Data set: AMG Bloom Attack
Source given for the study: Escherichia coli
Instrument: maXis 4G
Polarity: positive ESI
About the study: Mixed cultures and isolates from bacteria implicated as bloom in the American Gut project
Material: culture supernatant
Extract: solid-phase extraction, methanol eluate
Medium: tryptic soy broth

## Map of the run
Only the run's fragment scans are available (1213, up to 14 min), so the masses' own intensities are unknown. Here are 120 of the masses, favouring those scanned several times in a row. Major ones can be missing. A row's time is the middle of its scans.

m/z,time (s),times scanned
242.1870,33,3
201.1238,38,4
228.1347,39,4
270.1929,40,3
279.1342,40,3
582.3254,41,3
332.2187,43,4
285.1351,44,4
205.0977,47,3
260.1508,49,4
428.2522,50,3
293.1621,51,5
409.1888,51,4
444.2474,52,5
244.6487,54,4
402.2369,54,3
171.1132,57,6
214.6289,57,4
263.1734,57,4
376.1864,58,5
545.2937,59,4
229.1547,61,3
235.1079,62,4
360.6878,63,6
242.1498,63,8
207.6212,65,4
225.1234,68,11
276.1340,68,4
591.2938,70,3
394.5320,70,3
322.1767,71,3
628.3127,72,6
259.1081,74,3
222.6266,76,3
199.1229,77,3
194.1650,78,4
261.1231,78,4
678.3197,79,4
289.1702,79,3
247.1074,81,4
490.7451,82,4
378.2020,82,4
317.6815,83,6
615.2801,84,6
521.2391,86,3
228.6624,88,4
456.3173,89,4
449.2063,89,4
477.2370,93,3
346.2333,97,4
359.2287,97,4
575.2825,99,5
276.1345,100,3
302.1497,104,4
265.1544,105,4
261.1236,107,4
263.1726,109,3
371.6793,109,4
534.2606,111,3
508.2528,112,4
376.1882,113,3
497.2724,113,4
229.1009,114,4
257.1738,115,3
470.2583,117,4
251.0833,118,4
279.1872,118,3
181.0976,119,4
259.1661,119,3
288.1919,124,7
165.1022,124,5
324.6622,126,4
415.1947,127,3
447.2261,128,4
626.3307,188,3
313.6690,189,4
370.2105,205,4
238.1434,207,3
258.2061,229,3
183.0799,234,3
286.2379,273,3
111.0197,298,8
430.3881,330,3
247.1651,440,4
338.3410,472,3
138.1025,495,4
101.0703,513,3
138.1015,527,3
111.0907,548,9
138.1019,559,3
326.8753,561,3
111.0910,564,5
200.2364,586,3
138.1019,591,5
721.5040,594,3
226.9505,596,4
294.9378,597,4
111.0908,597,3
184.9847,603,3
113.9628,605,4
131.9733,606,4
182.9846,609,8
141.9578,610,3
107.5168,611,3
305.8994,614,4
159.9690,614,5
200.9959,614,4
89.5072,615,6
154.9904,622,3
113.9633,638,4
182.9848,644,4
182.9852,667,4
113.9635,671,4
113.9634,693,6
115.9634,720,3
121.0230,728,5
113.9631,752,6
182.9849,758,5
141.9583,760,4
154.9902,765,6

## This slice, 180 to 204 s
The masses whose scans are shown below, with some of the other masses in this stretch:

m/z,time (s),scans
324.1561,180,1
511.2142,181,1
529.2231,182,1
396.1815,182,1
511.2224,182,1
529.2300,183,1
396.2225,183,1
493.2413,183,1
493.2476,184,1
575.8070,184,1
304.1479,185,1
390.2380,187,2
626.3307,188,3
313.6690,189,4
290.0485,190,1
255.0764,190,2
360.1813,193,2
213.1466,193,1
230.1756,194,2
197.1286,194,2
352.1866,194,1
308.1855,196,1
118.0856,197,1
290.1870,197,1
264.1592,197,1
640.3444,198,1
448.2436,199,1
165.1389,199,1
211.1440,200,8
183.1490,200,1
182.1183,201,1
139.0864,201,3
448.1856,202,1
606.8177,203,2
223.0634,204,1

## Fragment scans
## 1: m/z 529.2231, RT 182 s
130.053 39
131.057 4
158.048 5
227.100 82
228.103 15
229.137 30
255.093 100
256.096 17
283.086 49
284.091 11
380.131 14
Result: Ranked ion formulas (unconfirmed): C24H37N2O9S+, score 0.14.

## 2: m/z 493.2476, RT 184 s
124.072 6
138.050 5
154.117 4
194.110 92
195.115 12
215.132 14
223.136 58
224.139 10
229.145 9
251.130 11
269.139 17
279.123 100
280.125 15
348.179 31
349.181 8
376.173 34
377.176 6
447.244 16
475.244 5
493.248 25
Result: Ion formula probably C27H33N4O5+. This ion alone may not settle the call. Confidence 0.51.
Peak assignments:
  493.248 C27H33N4O5+ precursor
  348.179 C19H26NO5+

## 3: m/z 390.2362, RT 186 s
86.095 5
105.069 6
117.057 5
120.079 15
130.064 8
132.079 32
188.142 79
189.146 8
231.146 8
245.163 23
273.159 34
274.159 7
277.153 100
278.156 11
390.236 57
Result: Ion formula probably C21H32N3O4+. Confidence 0.78.
Peak assignments:
  390.236 C21H32N3O4+ precursor
  277.153 C15H21N2O3+
  273.159 C16H21N2O2+
  245.163 C15H21N2O+
  188.142 C13H18N+
  132.079 C9H10N+
  130.064 C9H8N+
  120.079 C8H10N+
  105.069 C8H9+
  86.095 C5H12N+

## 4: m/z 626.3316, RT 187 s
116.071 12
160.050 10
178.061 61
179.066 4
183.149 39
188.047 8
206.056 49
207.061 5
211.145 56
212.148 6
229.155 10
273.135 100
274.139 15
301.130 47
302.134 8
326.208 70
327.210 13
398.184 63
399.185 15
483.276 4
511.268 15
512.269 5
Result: Likely formula C31H43N7O7 ([M+H]+, ion C31H44N7O7+). Confidence 0.96. Class: Carboxylic acids and derivatives.
Peak assignments:
  398.184 C20H24N5O4+
  229.155 C11H21N2O3+
  211.145 C11H19N2O2+
  206.056 C9H8N3O3+
  183.149 C10H19N2O+
  178.061 C8H8N3O2+
  160.050 C8H6N3O+
  116.071 C5H10NO2+

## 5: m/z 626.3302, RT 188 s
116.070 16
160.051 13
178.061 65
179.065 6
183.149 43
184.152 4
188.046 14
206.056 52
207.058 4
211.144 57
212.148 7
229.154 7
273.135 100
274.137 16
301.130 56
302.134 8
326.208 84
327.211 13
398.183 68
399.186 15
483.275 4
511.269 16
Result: Likely formula C31H43N7O7 ([M+H]+, ion C31H44N7O7+). Confidence 0.96. Class: Carboxylic acids and derivatives.
Peak assignments:
  398.183 C20H24N5O4+
  229.154 C11H21N2O3+
  211.144 C11H19N2O2+
  206.056 C9H8N3O3+
  188.046 C9H6N3O2+
  183.149 C10H19N2O+
  178.061 C8H8N3O2+
  160.051 C8H6N3O+
  116.070 C5H10NO2+

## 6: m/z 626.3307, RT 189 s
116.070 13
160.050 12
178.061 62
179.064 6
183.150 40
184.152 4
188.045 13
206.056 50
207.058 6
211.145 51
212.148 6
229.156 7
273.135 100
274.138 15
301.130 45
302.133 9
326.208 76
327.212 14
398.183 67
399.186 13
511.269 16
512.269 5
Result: Likely formula C31H43N7O7 ([M+H]+, ion C31H44N7O7+). Confidence 0.96. Class: Carboxylic acids and derivatives.
Peak assignments:
  398.183 C20H24N5O4+
  211.145 C11H19N2O2+
  206.056 C9H8N3O3+
  188.045 C9H6N3O2+
  183.150 C10H19N2O+
  178.061 C8H8N3O2+
  160.050 C8H6N3O+
  116.070 C5H10NO2+

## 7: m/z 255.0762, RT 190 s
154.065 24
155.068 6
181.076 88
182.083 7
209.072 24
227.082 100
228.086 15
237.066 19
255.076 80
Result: The ion is C14H11N2O3+. Confidence 1.00.
Peak assignments:
  255.076 C14H11N2O3+ precursor
  237.066 C14H9N2O2+ loss of H2O
  227.082 C13H11N2O2+ loss of CO
  209.072 C13H9N2O+ loss of CH2O2
  181.076 C12H9N2+ loss of C2H2O3
  154.065 C11H8N+

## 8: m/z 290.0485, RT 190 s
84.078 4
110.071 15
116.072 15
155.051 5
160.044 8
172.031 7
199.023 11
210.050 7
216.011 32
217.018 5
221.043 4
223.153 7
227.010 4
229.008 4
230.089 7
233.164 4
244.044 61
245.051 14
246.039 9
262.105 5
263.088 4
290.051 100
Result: Losses from the precursor: CH2O2 to 244.044.

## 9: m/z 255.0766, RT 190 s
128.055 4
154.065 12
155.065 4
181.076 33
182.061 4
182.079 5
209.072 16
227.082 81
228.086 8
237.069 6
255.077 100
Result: Level 3: related to the [M+H]+ ion of 11-Hydroxycanthin-6-one, O=c1cccc2c1c1cc[nH]c3ccc(=O)n2c31, with +H2O (+18.0106 Da). Ion formula C14H11N2O3+. Treat the relationship as a lead only.
Peak assignments:
  255.077 C14H11N2O3+ precursor
  227.082 C13H11N2O2+ loss of CO
  209.072 C13H9N2O+ loss of CH2O2
  182.061 C12H8NO+ loss of C2H3NO2
  181.076 C12H9N2+ loss of C2H2O3
  154.065 C11H8N+

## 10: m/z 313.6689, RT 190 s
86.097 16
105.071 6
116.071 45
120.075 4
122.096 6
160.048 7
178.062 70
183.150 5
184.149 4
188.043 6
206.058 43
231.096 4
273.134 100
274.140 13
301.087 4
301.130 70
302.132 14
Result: Fragments with one fitting formula: 86.097 C5H12N+. Often a marker: 86.097 (leucine or isoleucine immonium); isomers are possible.

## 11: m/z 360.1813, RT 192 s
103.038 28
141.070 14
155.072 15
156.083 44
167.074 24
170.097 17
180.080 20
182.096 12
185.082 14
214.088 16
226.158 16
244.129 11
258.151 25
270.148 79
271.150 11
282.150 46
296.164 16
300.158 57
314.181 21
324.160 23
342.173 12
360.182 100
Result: Likely formula C20H25NO5 ([M+H]+, ion C20H26NO5+). Confidence 0.93.
Peak assignments:
  360.182 C20H26NO5+ precursor
  324.160 C20H22NO3+ loss of 2 H2O
  300.158 C18H22NO3+ loss of C2H4O2
  296.164 C19H22NO2+ loss of CH2O2 + H2O
  282.150 C18H20NO2+ loss of C2H6O3
  270.148 C17H20NO2+ loss of C3H6O3
  258.151 C16H20NO2+
  226.158 C16H20N+
  185.082 C9H13O4+
  182.096 C13H12N+
  180.080 C13H10N+
  170.097 C12H12N+
  141.070 C11H9+
  103.038 C4H7O3+

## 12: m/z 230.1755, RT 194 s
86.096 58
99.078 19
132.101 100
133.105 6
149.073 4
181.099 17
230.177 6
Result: Likely formula C12H23NO3 ([M+H]+, ion C12H24NO3+). Confidence 0.92. Class: Carboxylic acids and derivatives. This scan alone may not settle the call.
Peak assignments:
  230.177 C12H24NO3+ precursor
  132.101 C6H14NO2+ loss of C6H10O
  86.096 C5H12N+

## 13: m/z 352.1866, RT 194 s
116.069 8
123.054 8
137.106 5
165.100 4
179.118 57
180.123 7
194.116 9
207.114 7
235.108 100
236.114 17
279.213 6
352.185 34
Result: Ranked ion formulas (unconfirmed): C17H26N3O5+, score 0.19. Fragments with one fitting formula: 116.069 C5H10NO2+.

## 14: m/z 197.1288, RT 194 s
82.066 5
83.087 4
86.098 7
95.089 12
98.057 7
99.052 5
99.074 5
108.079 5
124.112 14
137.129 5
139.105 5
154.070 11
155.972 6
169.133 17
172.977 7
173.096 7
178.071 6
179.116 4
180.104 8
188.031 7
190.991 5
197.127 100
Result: The ion is C10H17N2O2+.

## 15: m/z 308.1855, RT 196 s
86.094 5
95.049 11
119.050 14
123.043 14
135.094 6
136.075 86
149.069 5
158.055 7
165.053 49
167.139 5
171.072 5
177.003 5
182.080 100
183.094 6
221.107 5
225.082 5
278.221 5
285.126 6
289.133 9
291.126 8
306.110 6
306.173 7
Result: [M+H]+ of C17H25NO4; best candidate, uncertain: Tyr-C8:0, CCCCCCCC(=O)NC(Cc1ccc(O)cc1)C(=O)O. Confidence 0.69. Class: Carboxylic acids and derivatives.
Possible structures for C17H25NO4 [M+H]+ (probability):
  Tyr-C8:0, CCCCCCCC(=O)NC(Cc1ccc(O)cc1)C(=O)O, p=0.69
  not listed, p=0.31
Peak assignments:
  182.080 C9H12NO3+
  165.053 C9H9O3+
  136.075 C8H10NO+
  123.043 C7H7O2+
  119.050 C8H7O+
  95.049 C6H7O+

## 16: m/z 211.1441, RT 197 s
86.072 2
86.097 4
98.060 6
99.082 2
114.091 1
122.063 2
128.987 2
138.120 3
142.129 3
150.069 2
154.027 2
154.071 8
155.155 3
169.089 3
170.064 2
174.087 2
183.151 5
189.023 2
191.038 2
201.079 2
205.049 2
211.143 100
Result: Ion formula probably C11H19N2O2+.

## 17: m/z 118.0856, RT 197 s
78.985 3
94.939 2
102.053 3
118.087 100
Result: Ion formula probably C5H12NO2+. This scan alone may not settle the call.

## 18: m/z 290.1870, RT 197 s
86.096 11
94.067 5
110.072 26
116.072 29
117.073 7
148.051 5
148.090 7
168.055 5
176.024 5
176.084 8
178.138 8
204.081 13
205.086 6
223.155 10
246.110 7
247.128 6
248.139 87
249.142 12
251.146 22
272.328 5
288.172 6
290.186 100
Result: Ion formula probably C16H24N3O2+. This scan alone may not settle the call. Confidence 0.72.
Peak assignments:
  290.186 C16H24N3O2+ precursor
  248.139 C13H18N3O2+ loss of C3H6
  148.051 C7H6N3O+
  116.072 C5H10NO2+
  110.072 C5H8N3+
  94.067 C6H8N+
  86.096 C5H12N+

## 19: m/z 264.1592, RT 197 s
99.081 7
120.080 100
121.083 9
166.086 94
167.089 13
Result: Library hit: Phe-C6:0; C15H21NO3; [M+H]+; CCCCCC(=O)NC(Cc1ccccc1)C(=O)O. Isomers are not excluded.
Peak assignments:
  166.086 C9H12NO2+ loss of C6H10O
  120.080 C8H10N+ phenylalanine immonium
  99.081 C6H11O+

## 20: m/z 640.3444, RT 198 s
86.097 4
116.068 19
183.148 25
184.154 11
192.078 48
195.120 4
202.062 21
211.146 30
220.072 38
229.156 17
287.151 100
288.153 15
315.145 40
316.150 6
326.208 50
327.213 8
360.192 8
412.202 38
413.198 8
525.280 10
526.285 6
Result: Likely formula C32H45N7O7 ([M+H]+, ion C32H46N7O7+). Confidence 0.79. Class: Carboxylic acids and derivatives.
Peak assignments:
  220.072 C10H10N3O3+
  211.146 C16H19+
  183.148 C10H19N2O+
  86.097 C5H12N+

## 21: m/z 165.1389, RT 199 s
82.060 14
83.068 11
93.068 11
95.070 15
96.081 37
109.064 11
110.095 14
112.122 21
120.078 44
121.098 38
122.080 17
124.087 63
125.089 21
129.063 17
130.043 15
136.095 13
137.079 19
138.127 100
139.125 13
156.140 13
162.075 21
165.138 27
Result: Ion formula probably C10H17N2+. Some main peaks are unassigned, so the spectrum may be mixed.

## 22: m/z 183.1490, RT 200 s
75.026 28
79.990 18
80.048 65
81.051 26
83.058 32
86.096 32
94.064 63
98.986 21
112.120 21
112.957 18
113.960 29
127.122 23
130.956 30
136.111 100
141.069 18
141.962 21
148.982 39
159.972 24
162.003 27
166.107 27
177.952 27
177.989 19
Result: Ion formula probably C10H19N2O+. May be an in-source fragment.

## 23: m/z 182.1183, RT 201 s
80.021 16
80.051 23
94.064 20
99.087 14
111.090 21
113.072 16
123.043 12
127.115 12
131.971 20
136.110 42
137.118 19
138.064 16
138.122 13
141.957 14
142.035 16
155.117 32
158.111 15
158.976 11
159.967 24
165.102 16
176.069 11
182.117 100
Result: Ion formula probably C10H16NO2+. Some main peaks are unassigned, so the spectrum may be mixed.

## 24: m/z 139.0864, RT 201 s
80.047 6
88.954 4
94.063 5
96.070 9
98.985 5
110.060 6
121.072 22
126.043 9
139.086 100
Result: Likely formula C7H10N2O ([M+H]+, ion C7H11N2O+).

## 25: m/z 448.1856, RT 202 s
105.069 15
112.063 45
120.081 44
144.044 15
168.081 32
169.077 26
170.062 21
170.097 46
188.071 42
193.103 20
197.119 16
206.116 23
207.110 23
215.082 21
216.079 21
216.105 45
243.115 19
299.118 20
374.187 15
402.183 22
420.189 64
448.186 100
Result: Ion formula probably C25H26N3O5+. This scan alone may not settle the call. Confidence 0.80.
Peak assignments:
  448.186 C25H26N3O5+ precursor
  420.189 C24H26N3O4+ loss of CO
  402.183 C24H24N3O3+ loss of CH2O2
  374.187 C23H24N3O2+ loss of C2H2O3
  299.118 C20H15N2O+
  243.115 C19H15+
  216.079 C16H10N+
  215.082 C12H11N2O2+
  206.116 C12H16NO2+
  193.103 C15H13+
  188.071 C11H10NO2+
  170.097 C12H12N+
  169.077 C11H9N2+
  168.081 C12H10N+
  144.044 C9H6NO+
  120.081 C8H10N+
  105.069 C8H9+

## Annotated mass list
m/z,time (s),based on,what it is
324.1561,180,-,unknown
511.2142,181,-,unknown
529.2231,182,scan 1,unknown
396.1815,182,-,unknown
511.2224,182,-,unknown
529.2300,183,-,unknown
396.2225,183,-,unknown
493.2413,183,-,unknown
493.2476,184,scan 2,tentatively C27H33N4O5+
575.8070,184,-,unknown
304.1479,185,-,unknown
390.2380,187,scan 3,tentatively C21H32N3O4+
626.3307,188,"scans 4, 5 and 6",probably C31H43N7O7 [M+H]+
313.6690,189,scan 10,unknown
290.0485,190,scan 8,unknown
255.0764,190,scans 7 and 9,C14H11N2O3+
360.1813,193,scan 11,probably C20H25NO5 [M+H]+
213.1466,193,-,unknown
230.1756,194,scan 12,probably C12H23NO3 [M+H]+
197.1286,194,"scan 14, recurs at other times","probably C10H17N2O2+ (perhaps background, or a peak's tail)"
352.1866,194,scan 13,unknown
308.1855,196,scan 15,"tentatively Tyr-C8:0, C17H25NO4 [M+H]+"
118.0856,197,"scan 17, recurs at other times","tentatively C5H12NO2+ (perhaps background, or a peak's tail)"
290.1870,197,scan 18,tentatively C16H24N3O2+
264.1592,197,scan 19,"putatively Phe-C6:0, C15H21NO3 [M+H]+"
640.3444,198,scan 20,probably C32H45N7O7 [M+H]+
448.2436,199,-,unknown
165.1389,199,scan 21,tentatively C10H17N2+ (the spectrum may be mixed)
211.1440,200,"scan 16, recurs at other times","tentatively C11H19N2O2+ (perhaps background, or a peak's tail)"
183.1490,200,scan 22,tentatively C10H19N2O+
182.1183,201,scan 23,tentatively C10H16NO2+ (the spectrum may be mixed)
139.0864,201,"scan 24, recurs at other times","probably C7H10N2O [M+H]+ (perhaps background, or a peak's tail)"
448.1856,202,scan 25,tentatively C25H26N3O5+
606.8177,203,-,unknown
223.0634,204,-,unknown